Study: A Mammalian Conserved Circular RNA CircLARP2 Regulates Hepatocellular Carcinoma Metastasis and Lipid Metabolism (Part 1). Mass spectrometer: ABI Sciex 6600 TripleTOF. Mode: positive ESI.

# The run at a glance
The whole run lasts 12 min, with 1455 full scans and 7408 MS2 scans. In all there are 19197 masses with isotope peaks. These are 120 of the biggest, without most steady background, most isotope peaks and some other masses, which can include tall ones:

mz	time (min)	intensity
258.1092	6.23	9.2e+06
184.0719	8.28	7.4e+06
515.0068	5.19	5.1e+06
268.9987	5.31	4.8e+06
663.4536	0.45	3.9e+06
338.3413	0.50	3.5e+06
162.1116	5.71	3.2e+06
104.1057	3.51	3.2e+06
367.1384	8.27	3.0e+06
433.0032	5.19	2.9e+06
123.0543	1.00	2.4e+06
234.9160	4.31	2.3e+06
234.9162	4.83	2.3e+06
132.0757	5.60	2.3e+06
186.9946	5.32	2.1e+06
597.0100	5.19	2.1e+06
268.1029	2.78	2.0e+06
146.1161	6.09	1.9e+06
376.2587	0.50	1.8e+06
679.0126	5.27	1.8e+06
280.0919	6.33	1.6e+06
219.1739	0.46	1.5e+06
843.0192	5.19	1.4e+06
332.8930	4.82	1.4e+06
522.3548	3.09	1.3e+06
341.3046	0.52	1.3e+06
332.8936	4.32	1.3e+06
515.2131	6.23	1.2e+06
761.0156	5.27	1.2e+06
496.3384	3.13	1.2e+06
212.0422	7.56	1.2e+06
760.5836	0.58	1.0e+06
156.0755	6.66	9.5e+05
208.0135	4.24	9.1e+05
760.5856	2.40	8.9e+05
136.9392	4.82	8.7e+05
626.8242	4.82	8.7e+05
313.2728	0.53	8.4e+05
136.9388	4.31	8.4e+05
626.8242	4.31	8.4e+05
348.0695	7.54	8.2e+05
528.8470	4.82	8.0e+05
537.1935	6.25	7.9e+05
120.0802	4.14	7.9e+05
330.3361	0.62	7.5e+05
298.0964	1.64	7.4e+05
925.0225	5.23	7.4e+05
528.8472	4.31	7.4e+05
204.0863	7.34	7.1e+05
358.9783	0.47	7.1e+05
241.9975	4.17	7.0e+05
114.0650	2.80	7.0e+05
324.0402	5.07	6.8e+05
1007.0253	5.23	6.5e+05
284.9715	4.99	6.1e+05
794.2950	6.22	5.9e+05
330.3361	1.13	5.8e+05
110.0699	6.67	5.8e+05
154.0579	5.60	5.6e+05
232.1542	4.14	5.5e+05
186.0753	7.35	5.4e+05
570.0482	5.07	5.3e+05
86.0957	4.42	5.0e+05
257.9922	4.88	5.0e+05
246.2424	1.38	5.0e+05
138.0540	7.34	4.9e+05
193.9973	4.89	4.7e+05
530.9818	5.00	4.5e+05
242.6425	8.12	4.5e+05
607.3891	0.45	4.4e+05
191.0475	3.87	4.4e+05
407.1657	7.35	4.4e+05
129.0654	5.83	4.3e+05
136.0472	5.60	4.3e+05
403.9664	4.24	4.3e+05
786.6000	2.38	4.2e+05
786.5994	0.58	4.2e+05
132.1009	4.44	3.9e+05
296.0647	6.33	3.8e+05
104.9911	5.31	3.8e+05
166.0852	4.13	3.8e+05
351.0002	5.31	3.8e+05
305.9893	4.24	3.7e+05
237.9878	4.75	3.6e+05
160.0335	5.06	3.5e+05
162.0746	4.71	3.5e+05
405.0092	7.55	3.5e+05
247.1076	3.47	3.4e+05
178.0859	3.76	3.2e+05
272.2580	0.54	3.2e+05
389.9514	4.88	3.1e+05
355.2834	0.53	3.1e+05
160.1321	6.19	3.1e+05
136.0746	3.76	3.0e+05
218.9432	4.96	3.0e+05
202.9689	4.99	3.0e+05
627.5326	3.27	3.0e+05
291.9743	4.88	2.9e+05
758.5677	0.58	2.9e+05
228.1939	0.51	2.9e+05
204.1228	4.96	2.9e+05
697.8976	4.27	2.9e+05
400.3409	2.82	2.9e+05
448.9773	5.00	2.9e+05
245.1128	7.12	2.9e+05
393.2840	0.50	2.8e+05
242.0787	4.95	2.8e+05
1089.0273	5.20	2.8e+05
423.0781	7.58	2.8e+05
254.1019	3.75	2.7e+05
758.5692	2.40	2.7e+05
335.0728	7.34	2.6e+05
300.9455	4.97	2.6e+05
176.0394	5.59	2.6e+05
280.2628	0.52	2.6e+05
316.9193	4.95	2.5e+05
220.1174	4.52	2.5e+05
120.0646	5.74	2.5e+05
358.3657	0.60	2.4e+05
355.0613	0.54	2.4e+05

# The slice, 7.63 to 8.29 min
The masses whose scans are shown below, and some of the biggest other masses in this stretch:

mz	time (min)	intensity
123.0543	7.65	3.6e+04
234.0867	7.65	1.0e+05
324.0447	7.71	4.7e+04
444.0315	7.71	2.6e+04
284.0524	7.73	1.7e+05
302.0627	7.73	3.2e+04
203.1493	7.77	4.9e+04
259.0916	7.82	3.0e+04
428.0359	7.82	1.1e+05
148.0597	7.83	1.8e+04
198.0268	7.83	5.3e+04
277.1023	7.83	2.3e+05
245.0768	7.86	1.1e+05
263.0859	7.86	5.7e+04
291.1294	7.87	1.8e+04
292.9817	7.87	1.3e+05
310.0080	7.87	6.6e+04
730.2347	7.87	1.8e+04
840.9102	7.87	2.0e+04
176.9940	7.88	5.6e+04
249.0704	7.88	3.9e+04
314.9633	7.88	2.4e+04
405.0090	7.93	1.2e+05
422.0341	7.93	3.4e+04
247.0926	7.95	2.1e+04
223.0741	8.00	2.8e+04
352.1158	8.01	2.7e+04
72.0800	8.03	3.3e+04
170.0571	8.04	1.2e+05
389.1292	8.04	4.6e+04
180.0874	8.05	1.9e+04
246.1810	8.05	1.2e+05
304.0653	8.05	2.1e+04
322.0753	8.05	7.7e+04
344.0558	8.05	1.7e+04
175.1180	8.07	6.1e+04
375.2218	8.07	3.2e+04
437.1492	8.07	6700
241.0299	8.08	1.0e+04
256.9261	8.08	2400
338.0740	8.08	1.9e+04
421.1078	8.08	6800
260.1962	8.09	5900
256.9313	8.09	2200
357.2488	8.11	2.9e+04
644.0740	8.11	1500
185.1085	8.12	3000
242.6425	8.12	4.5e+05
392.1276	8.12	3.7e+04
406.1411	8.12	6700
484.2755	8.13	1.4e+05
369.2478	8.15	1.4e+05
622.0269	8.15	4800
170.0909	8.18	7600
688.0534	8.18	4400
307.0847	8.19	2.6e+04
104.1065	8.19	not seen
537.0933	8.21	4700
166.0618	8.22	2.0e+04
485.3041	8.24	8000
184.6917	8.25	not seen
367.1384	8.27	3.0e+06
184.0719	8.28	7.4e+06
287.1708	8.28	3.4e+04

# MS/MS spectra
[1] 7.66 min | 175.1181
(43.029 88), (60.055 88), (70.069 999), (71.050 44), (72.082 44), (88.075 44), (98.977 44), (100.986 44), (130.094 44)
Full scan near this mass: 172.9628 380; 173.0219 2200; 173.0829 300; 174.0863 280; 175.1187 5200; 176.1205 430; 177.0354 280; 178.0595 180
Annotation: Arginine, C6H14N4O2, [M+H]+, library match (level 2). SMILES N=C(N)NCCCC(N)C(=O)O A positional isomer or stereoisomer could give the same spectrum.
Peak assignments:
  m/z 71.050 C4H7O+
  m/z 72.082 C4H10N+

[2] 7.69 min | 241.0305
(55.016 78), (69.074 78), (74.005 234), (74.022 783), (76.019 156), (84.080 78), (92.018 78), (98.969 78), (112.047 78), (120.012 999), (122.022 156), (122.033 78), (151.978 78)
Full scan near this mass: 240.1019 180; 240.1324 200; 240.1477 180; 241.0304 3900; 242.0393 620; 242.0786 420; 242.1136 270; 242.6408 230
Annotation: [M+H]+ of C6H12N2O4S2, probably Cystine, NC(CSSCC(N)C(=O)O)C(=O)O. Confidence 0.81.
Possible structures for C6H12N2O4S2 [M+H]+ (probability):
  0.81 Cystine, NC(CSSCC(N)C(=O)O)C(=O)O
  0.19 not listed
Peak assignments:
  m/z 74.005 C2H4NS+
  m/z 84.080 C5H10N+
  m/z 92.018 C2H6NOS+
  m/z 120.012 C3H6NO2S+

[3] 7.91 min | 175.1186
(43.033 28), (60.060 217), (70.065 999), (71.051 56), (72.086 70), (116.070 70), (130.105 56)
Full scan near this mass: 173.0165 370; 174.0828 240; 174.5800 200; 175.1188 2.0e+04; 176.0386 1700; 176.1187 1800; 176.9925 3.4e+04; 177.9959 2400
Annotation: [M+H]+, C6H14N4O2, N=C(N)NCCCC(N)C(=O)O, Arginine [level 2].
Peak assignments:
  m/z 70.065 C4H8N+
  m/z 116.070 C5H10NO2+

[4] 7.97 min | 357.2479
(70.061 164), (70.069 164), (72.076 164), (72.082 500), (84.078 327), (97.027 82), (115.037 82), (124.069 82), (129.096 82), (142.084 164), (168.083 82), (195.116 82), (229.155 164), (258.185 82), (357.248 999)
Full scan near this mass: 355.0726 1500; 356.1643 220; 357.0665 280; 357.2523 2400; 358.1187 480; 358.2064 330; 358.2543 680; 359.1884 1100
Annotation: Ion formula probably C17H33N4O4+. This spectrum alone may not be enough to confirm it. Confidence 0.63.
Peak assignments:
  m/z 72.082 C4H10N+
  m/z 195.116 C15H15+
  m/z 229.155 C11H21N2O3+
  m/z 357.248 C17H33N4O4+ precursor

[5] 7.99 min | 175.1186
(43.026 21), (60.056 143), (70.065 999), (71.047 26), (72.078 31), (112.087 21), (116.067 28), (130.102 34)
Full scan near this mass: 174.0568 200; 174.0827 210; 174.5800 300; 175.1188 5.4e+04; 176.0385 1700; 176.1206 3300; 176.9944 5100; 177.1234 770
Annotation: Arginine, C6H14N4O2, [M+H]+, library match (level 2). SMILES N=C(N)NCCCC(N)C(=O)O.
Peak assignments:
  m/z 70.065 C4H8N+
  m/z 112.087 C5H10N3+

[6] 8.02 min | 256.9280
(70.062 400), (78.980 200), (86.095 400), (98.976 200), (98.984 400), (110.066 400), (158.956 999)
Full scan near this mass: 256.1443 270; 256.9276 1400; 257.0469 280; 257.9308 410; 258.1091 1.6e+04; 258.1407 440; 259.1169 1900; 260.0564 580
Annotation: Likely inorganic or metal-containing ion. This scan alone may not settle the call. Confidence 0.78. The spectrum may be mixed.

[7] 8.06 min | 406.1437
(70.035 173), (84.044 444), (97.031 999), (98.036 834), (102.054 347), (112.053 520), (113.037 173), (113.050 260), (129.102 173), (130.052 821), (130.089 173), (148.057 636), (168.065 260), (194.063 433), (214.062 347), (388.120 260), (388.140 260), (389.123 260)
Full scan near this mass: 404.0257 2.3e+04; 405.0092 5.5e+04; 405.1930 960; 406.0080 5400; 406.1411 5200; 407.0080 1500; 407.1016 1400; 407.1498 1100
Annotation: Ion formula probably C15H24N3O10+. Confidence 0.56. The spectrum may be mixed.
Peak assignments:
  m/z 84.044 C4H6NO+
  m/z 102.054 C4H8NO2+
  m/z 113.037 C9H5+
  m/z 129.102 C6H13N2O+
  m/z 168.065 C8H10NO3+

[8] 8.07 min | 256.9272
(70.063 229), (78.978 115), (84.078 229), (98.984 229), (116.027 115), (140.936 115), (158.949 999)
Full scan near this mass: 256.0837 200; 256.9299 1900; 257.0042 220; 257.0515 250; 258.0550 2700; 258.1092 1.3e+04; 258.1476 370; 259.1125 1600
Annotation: Likely inorganic or metal-containing ion. Confidence 0.80.

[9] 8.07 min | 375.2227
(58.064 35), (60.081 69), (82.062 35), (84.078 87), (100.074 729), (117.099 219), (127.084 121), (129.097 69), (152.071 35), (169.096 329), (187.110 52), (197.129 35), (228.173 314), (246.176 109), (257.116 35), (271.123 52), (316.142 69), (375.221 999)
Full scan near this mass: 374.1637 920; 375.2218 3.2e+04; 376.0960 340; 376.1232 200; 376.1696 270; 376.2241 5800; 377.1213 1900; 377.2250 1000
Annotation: The ion is C16H31N4O6+. Confidence 0.93.
Peak assignments:
  m/z 58.064 C3H8N+
  m/z 60.081 C3H10N+
  m/z 152.071 C8H10NO2+
  m/z 169.096 C8H13N2O2+
  m/z 187.110 C13H15O+
  m/z 197.129 C10H17N2O2+
  m/z 375.221 C16H31N4O6+ precursor

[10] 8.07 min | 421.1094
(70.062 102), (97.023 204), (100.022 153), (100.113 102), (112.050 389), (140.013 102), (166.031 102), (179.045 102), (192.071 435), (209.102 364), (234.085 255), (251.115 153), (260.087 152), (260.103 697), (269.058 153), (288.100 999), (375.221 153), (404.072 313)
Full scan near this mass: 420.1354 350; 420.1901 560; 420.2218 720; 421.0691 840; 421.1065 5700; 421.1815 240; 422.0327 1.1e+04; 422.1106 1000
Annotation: Ion formula probably C10H28N2NaO10P2+. This ion alone may not settle the call. Confidence 0.59.
Peak assignments:
  m/z 100.113 C6H14N+
  m/z 209.102 C8H17O6+
  m/z 234.085 C7H18NNaO4P+
  m/z 260.087 C7H19NO7P+

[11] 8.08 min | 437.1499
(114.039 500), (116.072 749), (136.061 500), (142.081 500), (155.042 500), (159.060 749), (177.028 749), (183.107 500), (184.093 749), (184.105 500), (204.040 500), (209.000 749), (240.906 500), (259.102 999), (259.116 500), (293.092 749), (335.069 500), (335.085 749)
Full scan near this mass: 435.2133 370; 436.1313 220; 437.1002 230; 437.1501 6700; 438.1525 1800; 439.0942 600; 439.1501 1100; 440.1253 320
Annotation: Not annotated.

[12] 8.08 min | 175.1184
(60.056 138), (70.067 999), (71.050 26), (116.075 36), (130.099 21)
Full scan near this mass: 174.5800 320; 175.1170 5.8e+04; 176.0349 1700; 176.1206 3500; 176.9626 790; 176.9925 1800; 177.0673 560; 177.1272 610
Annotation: Putatively Arginine (C6H14N4O2, [M+H]+): NC(=N)NCCCC(N)C(=O)O No standard was run, so an isomer is possible.
Peak assignments:
  m/z 71.050 C4H7O+

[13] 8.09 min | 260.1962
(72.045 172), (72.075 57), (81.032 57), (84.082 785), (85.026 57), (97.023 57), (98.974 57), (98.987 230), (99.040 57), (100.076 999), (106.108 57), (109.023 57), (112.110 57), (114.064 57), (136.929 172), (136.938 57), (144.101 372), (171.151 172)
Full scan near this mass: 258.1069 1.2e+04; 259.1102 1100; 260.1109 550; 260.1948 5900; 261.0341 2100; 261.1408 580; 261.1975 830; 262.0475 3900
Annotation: Fragments with one fitting formula: 100.076 C5H10NO+, 84.082 C5H10N+, 72.045 C3H6NO+. Ranked ion formulas (unconfirmed): C12H26N3O3+ 0.19.

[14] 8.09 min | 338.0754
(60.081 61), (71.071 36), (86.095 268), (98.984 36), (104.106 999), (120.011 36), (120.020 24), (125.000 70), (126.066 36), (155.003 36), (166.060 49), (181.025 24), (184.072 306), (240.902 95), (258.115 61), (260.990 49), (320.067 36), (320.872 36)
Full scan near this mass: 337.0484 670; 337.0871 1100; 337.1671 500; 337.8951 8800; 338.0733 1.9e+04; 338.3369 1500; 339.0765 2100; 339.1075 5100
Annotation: Ranked ion formulas (unconfirmed): C13H18NNaO6P+ 0.56; C10H17N3O8P+ 0.21. Top candidate: [M+Na]+ of C13H18NO6P. Assuming C13H18NNaO6P+: peaks explained: 104.106 C5H14NO+, 60.081 C3H10N+.

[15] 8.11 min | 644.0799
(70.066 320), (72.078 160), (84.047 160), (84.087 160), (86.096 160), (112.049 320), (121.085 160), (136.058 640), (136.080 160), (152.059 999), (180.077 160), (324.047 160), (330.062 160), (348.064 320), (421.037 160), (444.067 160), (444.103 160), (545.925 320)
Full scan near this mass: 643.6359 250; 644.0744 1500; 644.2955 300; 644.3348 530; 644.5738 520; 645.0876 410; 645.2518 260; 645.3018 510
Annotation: Fragments with one fitting formula: 121.085 C5H13O3+, 86.096 C5H12N+, 70.066 C4H8N+. The spectrum may be mixed.

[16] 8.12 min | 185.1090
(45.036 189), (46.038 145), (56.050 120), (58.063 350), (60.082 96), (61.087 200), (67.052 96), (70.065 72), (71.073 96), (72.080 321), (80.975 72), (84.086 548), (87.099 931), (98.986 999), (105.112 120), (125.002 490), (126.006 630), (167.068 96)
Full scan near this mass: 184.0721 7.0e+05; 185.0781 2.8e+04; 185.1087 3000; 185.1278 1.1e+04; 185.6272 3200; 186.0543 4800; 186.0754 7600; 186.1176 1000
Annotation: Fragments with one fitting formula: 105.112 C3H13N4+, 72.080 C4H10N+, 70.065 C4H8N+, 60.082 C3H10N+, 56.050 C3H6N+. The spectrum may be mixed.

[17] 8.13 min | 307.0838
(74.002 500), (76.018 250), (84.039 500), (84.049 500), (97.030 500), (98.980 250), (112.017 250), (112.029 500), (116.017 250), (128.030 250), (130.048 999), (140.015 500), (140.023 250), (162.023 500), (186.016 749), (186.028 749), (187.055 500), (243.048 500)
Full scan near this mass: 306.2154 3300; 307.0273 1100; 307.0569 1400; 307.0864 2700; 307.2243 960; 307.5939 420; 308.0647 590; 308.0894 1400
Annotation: Likely multiply charged ion. This ion alone may not settle the call. Confidence 0.90. The spectrum may be mixed.

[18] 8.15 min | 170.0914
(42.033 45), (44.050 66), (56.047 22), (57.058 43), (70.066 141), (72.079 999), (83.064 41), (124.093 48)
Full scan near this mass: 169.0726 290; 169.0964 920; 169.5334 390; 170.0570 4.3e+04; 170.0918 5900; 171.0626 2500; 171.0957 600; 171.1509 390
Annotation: C7H12N3O2+; most likely C7H11N3O2 as [M+H]+. No structure assigned. Confidence 0.85. The spectrum may be mixed.
Possible structures for C7H11N3O2 [M+H]+ (probability):
  0.21 1-Methyl-L-histidine, Cn1cnc(CC(N)C(=O)O)c1
  0.79 not listed
Peak assignments:
  m/z 42.033 C2H4N+
  m/z 44.050 C2H6N+
  m/z 70.066 C4H8N+
  m/z 72.079 C4H10N+

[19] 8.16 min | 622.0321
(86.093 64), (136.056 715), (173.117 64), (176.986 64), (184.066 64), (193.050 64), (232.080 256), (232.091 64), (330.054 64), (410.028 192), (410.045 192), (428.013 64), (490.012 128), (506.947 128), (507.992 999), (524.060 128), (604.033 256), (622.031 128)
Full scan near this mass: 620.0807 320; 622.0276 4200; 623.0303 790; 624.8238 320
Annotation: Ranked ion formulas (unconfirmed): C16H22N3O19P2+ 0.37.

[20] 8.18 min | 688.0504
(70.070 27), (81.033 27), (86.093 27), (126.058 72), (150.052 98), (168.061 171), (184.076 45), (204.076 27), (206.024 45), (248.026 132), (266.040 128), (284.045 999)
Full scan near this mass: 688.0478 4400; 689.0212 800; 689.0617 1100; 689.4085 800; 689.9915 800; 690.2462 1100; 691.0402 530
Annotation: Ion formula probably C17H29N3O20P3+. Confidence 0.89. Class: Pyrimidine nucleotides. This scan alone may not settle the call.
Peak assignments:
  m/z 168.061 C3H10N3O5+

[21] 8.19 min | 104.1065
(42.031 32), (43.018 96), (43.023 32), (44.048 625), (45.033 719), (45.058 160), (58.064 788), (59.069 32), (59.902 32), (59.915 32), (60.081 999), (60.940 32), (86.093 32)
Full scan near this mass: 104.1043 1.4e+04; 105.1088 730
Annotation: [M]+, C5H14NO, C[N+](C)(C)CCO, Choline [level 2].
Peak assignments:
  m/z 43.018 C2H3O+
  m/z 44.048 C2H6N+
  m/z 45.033 C2H5O+
  m/z 58.064 C3H8N+ dimethyliminium
  m/z 60.081 C3H10N+ protonated trimethylamine

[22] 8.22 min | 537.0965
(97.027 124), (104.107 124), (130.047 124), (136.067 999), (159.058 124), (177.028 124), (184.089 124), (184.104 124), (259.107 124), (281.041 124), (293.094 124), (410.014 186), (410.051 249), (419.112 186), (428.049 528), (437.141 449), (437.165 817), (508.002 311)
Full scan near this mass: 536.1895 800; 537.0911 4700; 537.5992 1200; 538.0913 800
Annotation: Fragments with one fitting formula: 104.107 C5H14NO+.

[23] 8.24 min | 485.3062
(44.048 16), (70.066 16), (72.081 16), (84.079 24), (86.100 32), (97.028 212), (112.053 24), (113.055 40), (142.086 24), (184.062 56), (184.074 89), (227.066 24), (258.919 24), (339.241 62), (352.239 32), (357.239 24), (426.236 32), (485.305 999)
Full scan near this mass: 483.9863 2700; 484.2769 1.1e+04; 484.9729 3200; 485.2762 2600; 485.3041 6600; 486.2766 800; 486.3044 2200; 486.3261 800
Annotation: Fragments with one fitting formula: 72.081 C4H10N+, 70.066 C4H8N+, 44.048 C2H6N+.

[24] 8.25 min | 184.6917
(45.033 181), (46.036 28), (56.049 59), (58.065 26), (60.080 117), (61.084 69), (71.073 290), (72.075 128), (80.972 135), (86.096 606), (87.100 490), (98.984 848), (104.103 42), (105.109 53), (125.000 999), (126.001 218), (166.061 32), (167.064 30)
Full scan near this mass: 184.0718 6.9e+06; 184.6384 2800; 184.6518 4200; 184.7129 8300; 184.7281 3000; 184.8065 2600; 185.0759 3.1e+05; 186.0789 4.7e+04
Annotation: No confident match or formula.

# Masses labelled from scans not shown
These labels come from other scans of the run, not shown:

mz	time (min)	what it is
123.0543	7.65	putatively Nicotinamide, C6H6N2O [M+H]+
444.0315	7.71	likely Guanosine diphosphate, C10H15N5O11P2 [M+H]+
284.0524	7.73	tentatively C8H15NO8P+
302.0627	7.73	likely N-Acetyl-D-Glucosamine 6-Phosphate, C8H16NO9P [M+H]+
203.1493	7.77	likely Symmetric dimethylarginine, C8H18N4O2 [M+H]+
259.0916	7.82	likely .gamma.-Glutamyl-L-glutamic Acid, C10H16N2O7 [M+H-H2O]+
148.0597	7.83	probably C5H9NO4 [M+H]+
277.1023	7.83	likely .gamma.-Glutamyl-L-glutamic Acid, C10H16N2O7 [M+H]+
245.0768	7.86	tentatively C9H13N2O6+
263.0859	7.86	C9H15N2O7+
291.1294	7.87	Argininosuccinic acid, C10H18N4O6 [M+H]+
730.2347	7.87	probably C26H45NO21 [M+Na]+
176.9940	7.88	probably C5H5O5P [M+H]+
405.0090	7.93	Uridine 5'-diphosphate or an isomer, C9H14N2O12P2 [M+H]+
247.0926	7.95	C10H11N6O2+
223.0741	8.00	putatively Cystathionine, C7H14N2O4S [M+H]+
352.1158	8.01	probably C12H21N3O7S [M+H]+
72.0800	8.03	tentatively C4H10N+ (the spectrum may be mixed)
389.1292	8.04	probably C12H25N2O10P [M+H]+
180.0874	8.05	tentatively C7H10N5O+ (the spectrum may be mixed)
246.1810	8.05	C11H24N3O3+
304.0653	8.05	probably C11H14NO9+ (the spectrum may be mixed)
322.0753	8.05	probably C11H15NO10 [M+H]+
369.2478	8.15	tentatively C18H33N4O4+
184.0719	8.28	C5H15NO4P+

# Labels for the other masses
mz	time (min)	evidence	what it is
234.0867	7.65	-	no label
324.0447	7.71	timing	probably [M+Na]+ of the molecule that gives 302.0627 (likely N-Acetyl-D-Glucosamine 6-Phosphate)
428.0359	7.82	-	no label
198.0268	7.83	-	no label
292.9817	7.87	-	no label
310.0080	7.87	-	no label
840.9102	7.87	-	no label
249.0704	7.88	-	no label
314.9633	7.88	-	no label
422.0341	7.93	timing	probably [M+NH4]+ of the molecule that gives 405.0090 (Uridine 5'-diphosphate or an isomer)
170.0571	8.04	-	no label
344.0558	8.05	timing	probably [M+Na]+ of the molecule that gives 322.0753 (C11H15NO10)
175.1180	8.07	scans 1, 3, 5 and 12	putatively Arginine, C6H14N4O2 [M+H]+
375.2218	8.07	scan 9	C16H31N4O6+
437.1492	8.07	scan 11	no label
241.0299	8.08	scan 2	likely Cystine, C6H12N2O4S2 [M+H]+
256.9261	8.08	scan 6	probably an inorganic or metal-containing ion
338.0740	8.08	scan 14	no label
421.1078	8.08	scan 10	tentatively C10H28N2NaO10P2+
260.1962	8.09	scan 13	no label
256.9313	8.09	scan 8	probably an inorganic or metal-containing ion
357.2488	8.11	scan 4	tentatively C17H33N4O4+
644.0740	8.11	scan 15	no label
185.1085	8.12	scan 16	no label
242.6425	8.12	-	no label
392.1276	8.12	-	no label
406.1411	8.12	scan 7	tentatively C15H24N3O10+ (the spectrum may be mixed)
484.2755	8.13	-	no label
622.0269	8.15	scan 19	no label
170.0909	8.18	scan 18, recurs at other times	probably C7H11N3O2 [M+H]+ (the spectrum may be mixed) (perhaps background, or a peak's tail)
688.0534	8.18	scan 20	tentatively C17H29N3O20P3+
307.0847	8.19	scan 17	probably a multiply charged ion
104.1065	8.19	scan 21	putatively Choline, C5H14NO [M]+ (not in the survey scan, so doubtful)
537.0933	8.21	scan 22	no label
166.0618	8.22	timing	probably [M+H-H2O]+ of the molecule that gives 184.0719 (C5H14NO4P)
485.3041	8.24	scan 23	no label
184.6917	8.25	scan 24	no label
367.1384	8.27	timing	probably [2M+H]+ of the molecule that gives 184.0719 (C5H14NO4P)
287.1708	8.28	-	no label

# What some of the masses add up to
- At 7.73 min, 2 masses probably come from one molecule, likely N-Acetyl-D-Glucosamine 6-Phosphate (C8H16NO9P): 302.0627 [M+H]+ and 324.0447 [M+Na]+.
- At 7.93 min, 2 masses probably come from one molecule, Uridine 5'-diphosphate or an isomer (C9H14N2O12P2): 405.0090 [M+H]+ and 422.0341 [M+NH4]+.
- At 8.05 min, 2 masses probably come from one molecule, C11H15NO10: 322.0753 [M+H]+ and 344.0558 [M+Na]+.
- At 8.28 min, 3 masses probably come from one molecule, C5H14NO4P: 184.0719 [M+H]+, 166.0618 [M+H-H2O]+ and 367.1384 [2M+H]+.